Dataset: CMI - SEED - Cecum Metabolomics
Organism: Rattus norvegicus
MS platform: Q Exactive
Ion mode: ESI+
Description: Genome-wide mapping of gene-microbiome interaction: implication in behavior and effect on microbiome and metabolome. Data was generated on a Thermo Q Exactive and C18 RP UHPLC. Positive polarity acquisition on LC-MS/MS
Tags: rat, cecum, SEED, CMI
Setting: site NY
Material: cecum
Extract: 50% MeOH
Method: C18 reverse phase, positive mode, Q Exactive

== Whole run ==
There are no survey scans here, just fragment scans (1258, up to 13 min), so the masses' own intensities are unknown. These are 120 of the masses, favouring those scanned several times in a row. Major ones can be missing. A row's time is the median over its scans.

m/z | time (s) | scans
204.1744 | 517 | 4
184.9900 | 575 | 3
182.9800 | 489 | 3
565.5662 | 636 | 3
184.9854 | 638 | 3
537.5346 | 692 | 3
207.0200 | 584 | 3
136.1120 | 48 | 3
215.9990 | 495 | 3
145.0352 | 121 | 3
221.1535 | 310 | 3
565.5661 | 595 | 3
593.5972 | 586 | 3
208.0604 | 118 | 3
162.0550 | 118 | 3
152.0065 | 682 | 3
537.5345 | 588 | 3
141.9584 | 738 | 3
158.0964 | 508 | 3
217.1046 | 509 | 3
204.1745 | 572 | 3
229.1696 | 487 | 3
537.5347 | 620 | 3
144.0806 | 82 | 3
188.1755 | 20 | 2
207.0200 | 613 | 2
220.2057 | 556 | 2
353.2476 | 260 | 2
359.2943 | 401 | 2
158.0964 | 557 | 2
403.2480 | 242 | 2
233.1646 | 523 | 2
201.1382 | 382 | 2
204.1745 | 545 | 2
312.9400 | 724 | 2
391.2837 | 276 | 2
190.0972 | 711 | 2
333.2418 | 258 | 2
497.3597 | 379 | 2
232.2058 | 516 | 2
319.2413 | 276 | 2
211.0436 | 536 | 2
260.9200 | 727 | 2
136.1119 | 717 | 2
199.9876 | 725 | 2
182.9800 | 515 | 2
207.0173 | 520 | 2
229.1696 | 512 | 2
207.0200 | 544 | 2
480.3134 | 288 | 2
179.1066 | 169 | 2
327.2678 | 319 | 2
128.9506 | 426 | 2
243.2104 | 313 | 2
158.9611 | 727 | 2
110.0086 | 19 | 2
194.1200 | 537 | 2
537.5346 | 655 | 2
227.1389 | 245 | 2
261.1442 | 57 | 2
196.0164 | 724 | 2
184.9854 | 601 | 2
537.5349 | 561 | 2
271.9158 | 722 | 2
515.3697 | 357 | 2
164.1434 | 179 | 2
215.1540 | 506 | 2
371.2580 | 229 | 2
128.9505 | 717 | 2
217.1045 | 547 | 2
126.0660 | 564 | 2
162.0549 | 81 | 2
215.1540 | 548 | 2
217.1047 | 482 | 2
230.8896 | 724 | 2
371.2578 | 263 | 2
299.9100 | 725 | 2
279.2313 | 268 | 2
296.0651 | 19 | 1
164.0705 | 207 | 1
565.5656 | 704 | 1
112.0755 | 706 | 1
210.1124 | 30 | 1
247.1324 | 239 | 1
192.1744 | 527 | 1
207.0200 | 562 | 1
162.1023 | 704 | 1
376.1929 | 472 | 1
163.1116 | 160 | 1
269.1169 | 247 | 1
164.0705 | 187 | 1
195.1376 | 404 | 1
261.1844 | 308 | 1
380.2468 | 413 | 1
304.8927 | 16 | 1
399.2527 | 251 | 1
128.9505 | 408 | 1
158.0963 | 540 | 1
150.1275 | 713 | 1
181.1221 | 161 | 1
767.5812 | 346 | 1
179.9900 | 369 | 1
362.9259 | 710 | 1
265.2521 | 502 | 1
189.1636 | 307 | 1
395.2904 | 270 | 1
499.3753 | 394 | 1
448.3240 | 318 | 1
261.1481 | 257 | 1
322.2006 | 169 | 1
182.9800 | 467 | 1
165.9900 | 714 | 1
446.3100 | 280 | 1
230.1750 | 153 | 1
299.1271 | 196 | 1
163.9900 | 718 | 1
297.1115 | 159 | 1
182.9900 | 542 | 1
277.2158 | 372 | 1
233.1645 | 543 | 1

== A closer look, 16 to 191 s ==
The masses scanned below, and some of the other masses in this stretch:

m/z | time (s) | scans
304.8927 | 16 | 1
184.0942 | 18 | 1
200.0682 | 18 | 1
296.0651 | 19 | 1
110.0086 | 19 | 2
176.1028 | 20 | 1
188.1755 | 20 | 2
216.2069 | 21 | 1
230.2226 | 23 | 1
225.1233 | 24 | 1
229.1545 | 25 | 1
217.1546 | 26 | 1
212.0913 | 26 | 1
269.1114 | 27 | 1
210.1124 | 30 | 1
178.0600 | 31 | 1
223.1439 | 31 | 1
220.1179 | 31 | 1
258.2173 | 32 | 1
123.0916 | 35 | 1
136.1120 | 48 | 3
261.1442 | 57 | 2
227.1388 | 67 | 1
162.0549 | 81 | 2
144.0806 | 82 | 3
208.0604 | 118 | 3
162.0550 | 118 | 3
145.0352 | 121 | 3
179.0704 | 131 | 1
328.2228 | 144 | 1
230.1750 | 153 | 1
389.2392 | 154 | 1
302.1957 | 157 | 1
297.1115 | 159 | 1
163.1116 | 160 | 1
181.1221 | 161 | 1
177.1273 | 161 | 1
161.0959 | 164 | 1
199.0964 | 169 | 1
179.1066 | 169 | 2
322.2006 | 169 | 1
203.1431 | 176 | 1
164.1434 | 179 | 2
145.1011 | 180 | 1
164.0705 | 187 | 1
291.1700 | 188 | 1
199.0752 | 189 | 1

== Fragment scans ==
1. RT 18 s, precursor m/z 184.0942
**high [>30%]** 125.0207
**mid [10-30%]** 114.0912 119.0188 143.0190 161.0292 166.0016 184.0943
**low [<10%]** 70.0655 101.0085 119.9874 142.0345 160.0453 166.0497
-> [M+Na]+ of C7H15NO3; best candidate, uncertain: Carnitine, C[N+](C)(C)CC(O)CC(=O)O.
Ranked candidates for C7H16NO3 [M+Na]+: 67% Carnitine, C[N+](C)(C)CC(O)CC(=O)O | 33% other
Peak assignments: 70.0655: C4H8N+ loss of C3H7NaO3 | 114.0912: C6H12NO+ loss of CH3NaO2 | 125.0207: C4H6NaO3+ loss of C3H9N | 184.0943: precursor

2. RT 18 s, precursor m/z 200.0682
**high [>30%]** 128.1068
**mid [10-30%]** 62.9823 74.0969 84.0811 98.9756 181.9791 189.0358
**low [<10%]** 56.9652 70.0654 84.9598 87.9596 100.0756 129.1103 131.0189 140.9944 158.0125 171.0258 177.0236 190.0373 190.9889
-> Comes out with scan 1, and the two masses fit one molecule, C7H15NO3, as [M+Na]+ there and [M+K]+ here. That would make the ion C7H15KNO3+.
Peak assignments: 70.0654: C4H8N+ loss of C3H7KO3 | 74.0969: C4H12N+ loss of C3H3KO3 | 84.0811: C5H10N+ loss of C2H5KO3 | 100.0756: C5H10NO+ loss of C2H5KO2 | 140.9944: C4H6KO3+ loss of C3H9N

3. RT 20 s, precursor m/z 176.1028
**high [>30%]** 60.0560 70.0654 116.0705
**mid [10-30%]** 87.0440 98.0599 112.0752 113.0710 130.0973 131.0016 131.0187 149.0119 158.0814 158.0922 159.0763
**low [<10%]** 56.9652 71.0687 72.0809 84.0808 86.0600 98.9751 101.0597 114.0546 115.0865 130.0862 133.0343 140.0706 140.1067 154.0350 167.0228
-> C6H14N3O3+; most likely C6H13N3O3 as [M+H]+. No structure assigned.
Ranked candidates for C6H13N3O3 [M+H]+: 30% Citrulline, NC(=O)NCCCC(N)C(=O)O | 11% 5-Guanidino-2-hydroxypentanoic acid, N=C(N)NCCCC(O)C(=O)O | 59% other
Peak assignments: 70.0654: C4H8N+ loss of C2H6N2O3 | 72.0809: C4H10N+ loss of C2H4N2O3 | 84.0808: C5H10N+ loss of CH4N2O3 | 86.0600: C4H8NO+ loss of C2H6N2O2 | 87.0440: C4H7O2+ loss of C2H7N3O | 98.0599: C5H8NO+ loss of CH6N2O2 | 101.0597: C5H9O2+ loss of CH5N3O | 113.0710: C5H9N2O+ loss of CH5NO2 | 114.0546: C5H8NO2+ loss of CH6N2O | 115.0865: C5H11N2O+ loss of CH3NO2 | 116.0705: C5H10NO2+ loss of CH4N2O | 130.0973: C5H12N3O+ loss of CH2O2 | 158.0922: C6H12N3O2+ loss of H2O | 159.0763: C6H11N2O3+ loss of NH3

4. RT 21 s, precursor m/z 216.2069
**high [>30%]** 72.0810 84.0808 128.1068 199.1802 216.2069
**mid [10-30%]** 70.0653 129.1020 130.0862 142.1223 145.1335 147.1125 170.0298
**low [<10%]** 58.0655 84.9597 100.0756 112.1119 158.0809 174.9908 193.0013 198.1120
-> C11H26N3O+; most likely C11H25N3O as [M+H]+. No structure assigned.
Peak assignments: 58.0655: C3H8N+ loss of C8H18N2O | 70.0653: C4H8N+ loss of C7H18N2O | 72.0810: C4H10N+ loss of C7H16N2O | 84.0808: C5H10N+ loss of C6H16N2O | 100.0756: C5H10NO+ loss of C6H16N2 | 112.1119: C7H14N+ loss of C4H12N2O | 128.1068: C7H14NO+ loss of C4H12N2 | 129.1020: C6H13N2O+ loss of C5H13N | 142.1223: C8H16NO+ loss of C3H10N2 | 145.1335: C7H17N2O+ loss of C4H9N | 199.1802: C11H23N2O+ loss of NH3 | 216.2069: precursor

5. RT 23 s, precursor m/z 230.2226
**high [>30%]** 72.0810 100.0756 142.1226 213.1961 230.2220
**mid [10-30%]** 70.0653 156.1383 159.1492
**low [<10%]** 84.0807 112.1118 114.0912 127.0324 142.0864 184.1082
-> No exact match. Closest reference: a known compound, CCCC(=O)NCCCCNCCCN ([M+H]+ 216.2070), shifted by +14.0157 (+CH2). Formula C12H27N3O, [M+H]+. Probably one more CH2 (methylated form or homolog); the site is not known. The formula is firmer than the structure.
Peak assignments: 70.0653: C4H8N+ loss of C8H20N2O | 72.0810: C4H10N+ loss of C8H18N2O | 84.0807: C5H10N+ loss of C7H18N2O | 100.0756: C5H10NO+ loss of C7H18N2 | 112.1118: C7H14N+ loss of C5H14N2O | 114.0912: C6H12NO+ loss of C6H16N2 | 142.1226: C8H16NO+ loss of C4H12N2 | 156.1383: C9H18NO+ loss of C3H10N2 | 159.1492: C8H19N2O+ loss of C4H9N | 213.1961: C12H25N2O+ loss of NH3 | 230.2220: precursor

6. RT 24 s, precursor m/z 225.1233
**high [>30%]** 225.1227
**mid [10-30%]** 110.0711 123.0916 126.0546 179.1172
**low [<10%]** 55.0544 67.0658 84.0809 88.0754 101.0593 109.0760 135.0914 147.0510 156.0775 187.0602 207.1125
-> Composition C11H17N2O3+; not identified further.
Peak assignments: 55.0544: C4H7+ loss of C7H10N2O3 | 84.0809: C5H10N+ loss of C6H7NO3 | 88.0754: C4H10NO+ loss of C7H7NO2 | 101.0593: C5H9O2+ loss of C6H8N2O | 109.0760: C6H9N2+ loss of C5H8O3 | 123.0916: C7H11N2+ loss of C4H6O3 | 126.0546: C6H8NO2+ loss of C5H9NO | 135.0914: C8H11N2+ loss of C3H6O3 | 179.1172: C10H15N2O+ loss of CH2O2 | 207.1125: C11H15N2O2+ loss of H2O | 225.1227: precursor

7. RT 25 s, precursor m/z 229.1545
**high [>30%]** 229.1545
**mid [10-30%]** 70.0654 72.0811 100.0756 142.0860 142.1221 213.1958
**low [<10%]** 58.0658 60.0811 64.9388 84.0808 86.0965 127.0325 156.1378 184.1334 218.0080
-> Composition C11H21N2O3+; not identified further.
Peak assignments: 58.0658: C3H8N+ loss of C8H13NO3 | 60.0811: C3H10N+ loss of C8H11NO3 | 70.0654: C4H8N+ loss of C7H13NO3 | 72.0811: C4H10N+ loss of C7H11NO3 | 84.0808: C5H10N+ loss of C6H11NO3 | 86.0965: C5H12N+ loss of C6H9NO3 | 100.0756: C5H10NO+ loss of C6H11NO2 | 142.0860: C7H12NO2+ loss of C4H9NO | 142.1221: C8H16NO+ loss of C3H5NO2 | 156.1378: C9H18NO+ loss of C2H3NO2 | 184.1334: C10H18NO2+ loss of CH3NO | 229.1545: precursor

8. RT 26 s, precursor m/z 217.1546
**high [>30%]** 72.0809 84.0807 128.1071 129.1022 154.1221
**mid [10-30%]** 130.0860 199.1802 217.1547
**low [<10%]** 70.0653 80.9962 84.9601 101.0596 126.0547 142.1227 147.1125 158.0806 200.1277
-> C10H21N2O3+; most likely C10H20N2O3 as [M+H]+. No structure assigned.
Peak assignments: 70.0653: C4H8N+ loss of C6H13NO3 | 72.0809: C4H10N+ loss of C6H11NO3 | 80.9962: C4HO2+ | 84.0807: C5H10N+ loss of C5H11NO3 | 101.0596: C5H9O2+ loss of C5H12N2O | 128.1071: C7H14NO+ loss of C3H7NO2 | 129.1022: C6H13N2O+ loss of C4H8O2 | 130.0860: C6H12NO2+ loss of C4H9NO | 142.1227: C8H16NO+ loss of C2H5NO2 | 147.1125: C6H15N2O2+ loss of C4H6O | 154.1221: C9H16NO+ loss of CH5NO2 | 158.0806: C7H12NO3+ loss of C3H9N | 200.1277: C10H18NO3+ loss of NH3 | 217.1547: precursor

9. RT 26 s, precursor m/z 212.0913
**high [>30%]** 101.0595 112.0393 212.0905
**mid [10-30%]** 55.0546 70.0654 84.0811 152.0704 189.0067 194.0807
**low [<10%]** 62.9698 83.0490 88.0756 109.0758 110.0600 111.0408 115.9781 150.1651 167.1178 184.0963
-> C10H14NO4+; most likely C10H13NO4 as [M+H]+. No structure assigned.
Ranked candidates for C10H13NO4 [M+H]+: 5% 5-(3-hydroxy-2-oxo-1-pyridinyl)pentanoic acid, O=C(O)CCCCn1cccc(O)c1=O | 5% 3-methyl-3-(3-methyl-2,5-dioxopyrrol-1-yl)butanoic acid, CC1=CC(=O)N(C(C)(C)CC(=O)O)C1=O | 90% other
Peak assignments: 55.0546: C4H7+ loss of C6H7NO4 | 70.0654: C4H8N+ loss of C6H6O4 | 83.0490: C5H7O+ loss of C5H7NO3 | 84.0811: C5H10N+ loss of C5H4O4 | 88.0756: C4H10NO+ loss of C6H4O3 | 101.0595: C5H9O2+ loss of C5H5NO2 | 110.0600: C6H8NO+ loss of C4H6O3 | 112.0393: C5H6NO2+ loss of C5H8O2 | 152.0704: C8H10NO2+ loss of C2H4O2 | 184.0963: C9H14NO3+ loss of CO | 194.0807: C10H12NO3+ loss of H2O | 212.0905: precursor

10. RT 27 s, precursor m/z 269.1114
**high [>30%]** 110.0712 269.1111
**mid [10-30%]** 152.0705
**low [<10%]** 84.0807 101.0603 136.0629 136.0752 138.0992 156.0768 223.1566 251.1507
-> Fragments with one fitting formula: 152.0705 C8H10NO2+, 136.0752 C8H10NO+, 110.0712 C5H8N3+. Possible markers: 110.0712 (histidine immonium). No confident formula. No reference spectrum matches.

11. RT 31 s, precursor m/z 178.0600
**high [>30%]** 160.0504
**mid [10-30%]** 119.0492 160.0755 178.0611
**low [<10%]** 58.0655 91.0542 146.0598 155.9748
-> C8H8N3O2+; most likely C8H7N3O2 as [M+H]+. No structure assigned.
Peak assignments: 91.0542: C7H7+ loss of CHN3O2 | 160.0504: C8H6N3O+ loss of H2O | 178.0611: precursor

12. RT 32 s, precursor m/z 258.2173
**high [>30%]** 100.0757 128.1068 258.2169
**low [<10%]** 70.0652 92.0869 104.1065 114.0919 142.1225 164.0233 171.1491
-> C13H28N3O2+; most likely C13H27N3O2 as [M+H]+. No structure assigned.
Ranked candidates for C13H27N3O2 [M+H]+: 12% CCCC(=O)NCCCCNCCCNC(C)=O (in silico) | 7% CCCC(=O)NCCCNCCCCNC(C)=O (in silico) | 81% other
Peak assignments: 70.0652: C4H8N+ loss of C9H20N2O2 | 100.0757: C5H10NO+ loss of C8H18N2O | 104.1065: C5H14NO+ loss of C8H14N2O | 114.0919: C6H12NO+ loss of C7H16N2O | 128.1068: C7H14NO+ loss of C6H14N2O | 142.1225: C8H16NO+ loss of C5H12N2O | 171.1491: C9H19N2O+ loss of C4H9NO | 258.2169: precursor

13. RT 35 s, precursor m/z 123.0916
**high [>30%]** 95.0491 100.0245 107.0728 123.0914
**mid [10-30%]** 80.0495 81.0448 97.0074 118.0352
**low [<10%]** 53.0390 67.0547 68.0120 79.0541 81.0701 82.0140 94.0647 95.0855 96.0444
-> Best ion formula, uncertain: C7H11N2+.

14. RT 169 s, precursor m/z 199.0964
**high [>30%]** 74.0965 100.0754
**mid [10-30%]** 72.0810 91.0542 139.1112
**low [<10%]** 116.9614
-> Best ion formula, uncertain: C10H15O4+. This ion alone may not settle the call. Much of the strong signal is not assigned to this ion.

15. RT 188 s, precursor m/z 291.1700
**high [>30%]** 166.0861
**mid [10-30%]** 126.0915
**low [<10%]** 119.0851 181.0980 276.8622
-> C16H23N2O3+; most likely C16H22N2O3 as [M+H]+. No structure assigned.
Peak assignments: 119.0851: C9H11+ loss of C7H12N2O3 | 126.0915: C7H12NO+ loss of C9H11NO2 | 166.0861: C9H12NO2+ loss of C7H11NO

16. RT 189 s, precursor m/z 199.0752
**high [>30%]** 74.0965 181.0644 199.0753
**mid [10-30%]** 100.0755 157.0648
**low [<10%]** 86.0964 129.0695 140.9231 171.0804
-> Best ion formula, uncertain: C13H11O2+.

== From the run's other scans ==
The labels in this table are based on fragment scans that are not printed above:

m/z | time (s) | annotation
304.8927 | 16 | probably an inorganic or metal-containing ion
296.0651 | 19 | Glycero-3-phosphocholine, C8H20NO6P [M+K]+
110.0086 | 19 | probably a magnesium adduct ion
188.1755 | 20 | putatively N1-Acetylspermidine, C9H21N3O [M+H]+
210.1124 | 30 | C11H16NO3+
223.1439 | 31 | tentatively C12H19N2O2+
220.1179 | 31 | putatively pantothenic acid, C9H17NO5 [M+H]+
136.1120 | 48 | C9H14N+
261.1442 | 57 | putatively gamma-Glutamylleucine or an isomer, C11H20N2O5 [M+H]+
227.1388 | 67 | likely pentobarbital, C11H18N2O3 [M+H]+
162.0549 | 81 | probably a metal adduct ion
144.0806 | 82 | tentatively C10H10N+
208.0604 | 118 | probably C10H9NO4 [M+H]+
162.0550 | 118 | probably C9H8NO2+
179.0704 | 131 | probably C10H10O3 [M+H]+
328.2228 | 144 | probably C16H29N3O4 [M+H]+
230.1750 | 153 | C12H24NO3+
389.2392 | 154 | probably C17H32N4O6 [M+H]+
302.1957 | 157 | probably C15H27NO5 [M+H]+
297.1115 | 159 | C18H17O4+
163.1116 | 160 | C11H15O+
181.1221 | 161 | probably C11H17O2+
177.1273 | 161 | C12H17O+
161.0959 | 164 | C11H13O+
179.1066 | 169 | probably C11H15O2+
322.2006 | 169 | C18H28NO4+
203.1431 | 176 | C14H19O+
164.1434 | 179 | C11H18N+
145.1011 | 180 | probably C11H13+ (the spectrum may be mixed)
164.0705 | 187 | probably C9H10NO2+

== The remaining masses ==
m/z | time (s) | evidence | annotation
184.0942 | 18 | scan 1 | tentatively Carnitine, C7H15NO3 [M+Na]+
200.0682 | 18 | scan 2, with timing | probably [M+K]+ of the molecule that gives 184.0942 (tentatively Carnitine)
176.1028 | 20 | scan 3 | probably C6H13N3O3 [M+H]+
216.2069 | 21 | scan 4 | probably C11H25N3O [M+H]+
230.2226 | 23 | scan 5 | probably C12H27N3O [M+H]+
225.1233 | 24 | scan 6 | C11H17N2O3+
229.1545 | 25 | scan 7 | C11H21N2O3+
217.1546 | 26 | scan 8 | probably C10H20N2O3 [M+H]+
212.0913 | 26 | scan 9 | probably C10H13NO4 [M+H]+
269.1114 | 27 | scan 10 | unknown
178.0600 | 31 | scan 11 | probably C8H7N3O2 [M+H]+
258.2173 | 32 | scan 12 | probably C13H27N3O2 [M+H]+
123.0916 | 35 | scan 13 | tentatively C7H11N2+
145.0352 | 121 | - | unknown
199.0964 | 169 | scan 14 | tentatively C10H15O4+ (the spectrum may be mixed)
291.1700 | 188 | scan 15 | probably C16H22N2O3 [M+H]+
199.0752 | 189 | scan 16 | tentatively C13H11O2+

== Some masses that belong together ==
- At 18 s, 2 masses probably come from one molecule, tentatively Carnitine (C7H15NO3): 184.0942 [M+Na]+ and 200.0682 [M+K]+.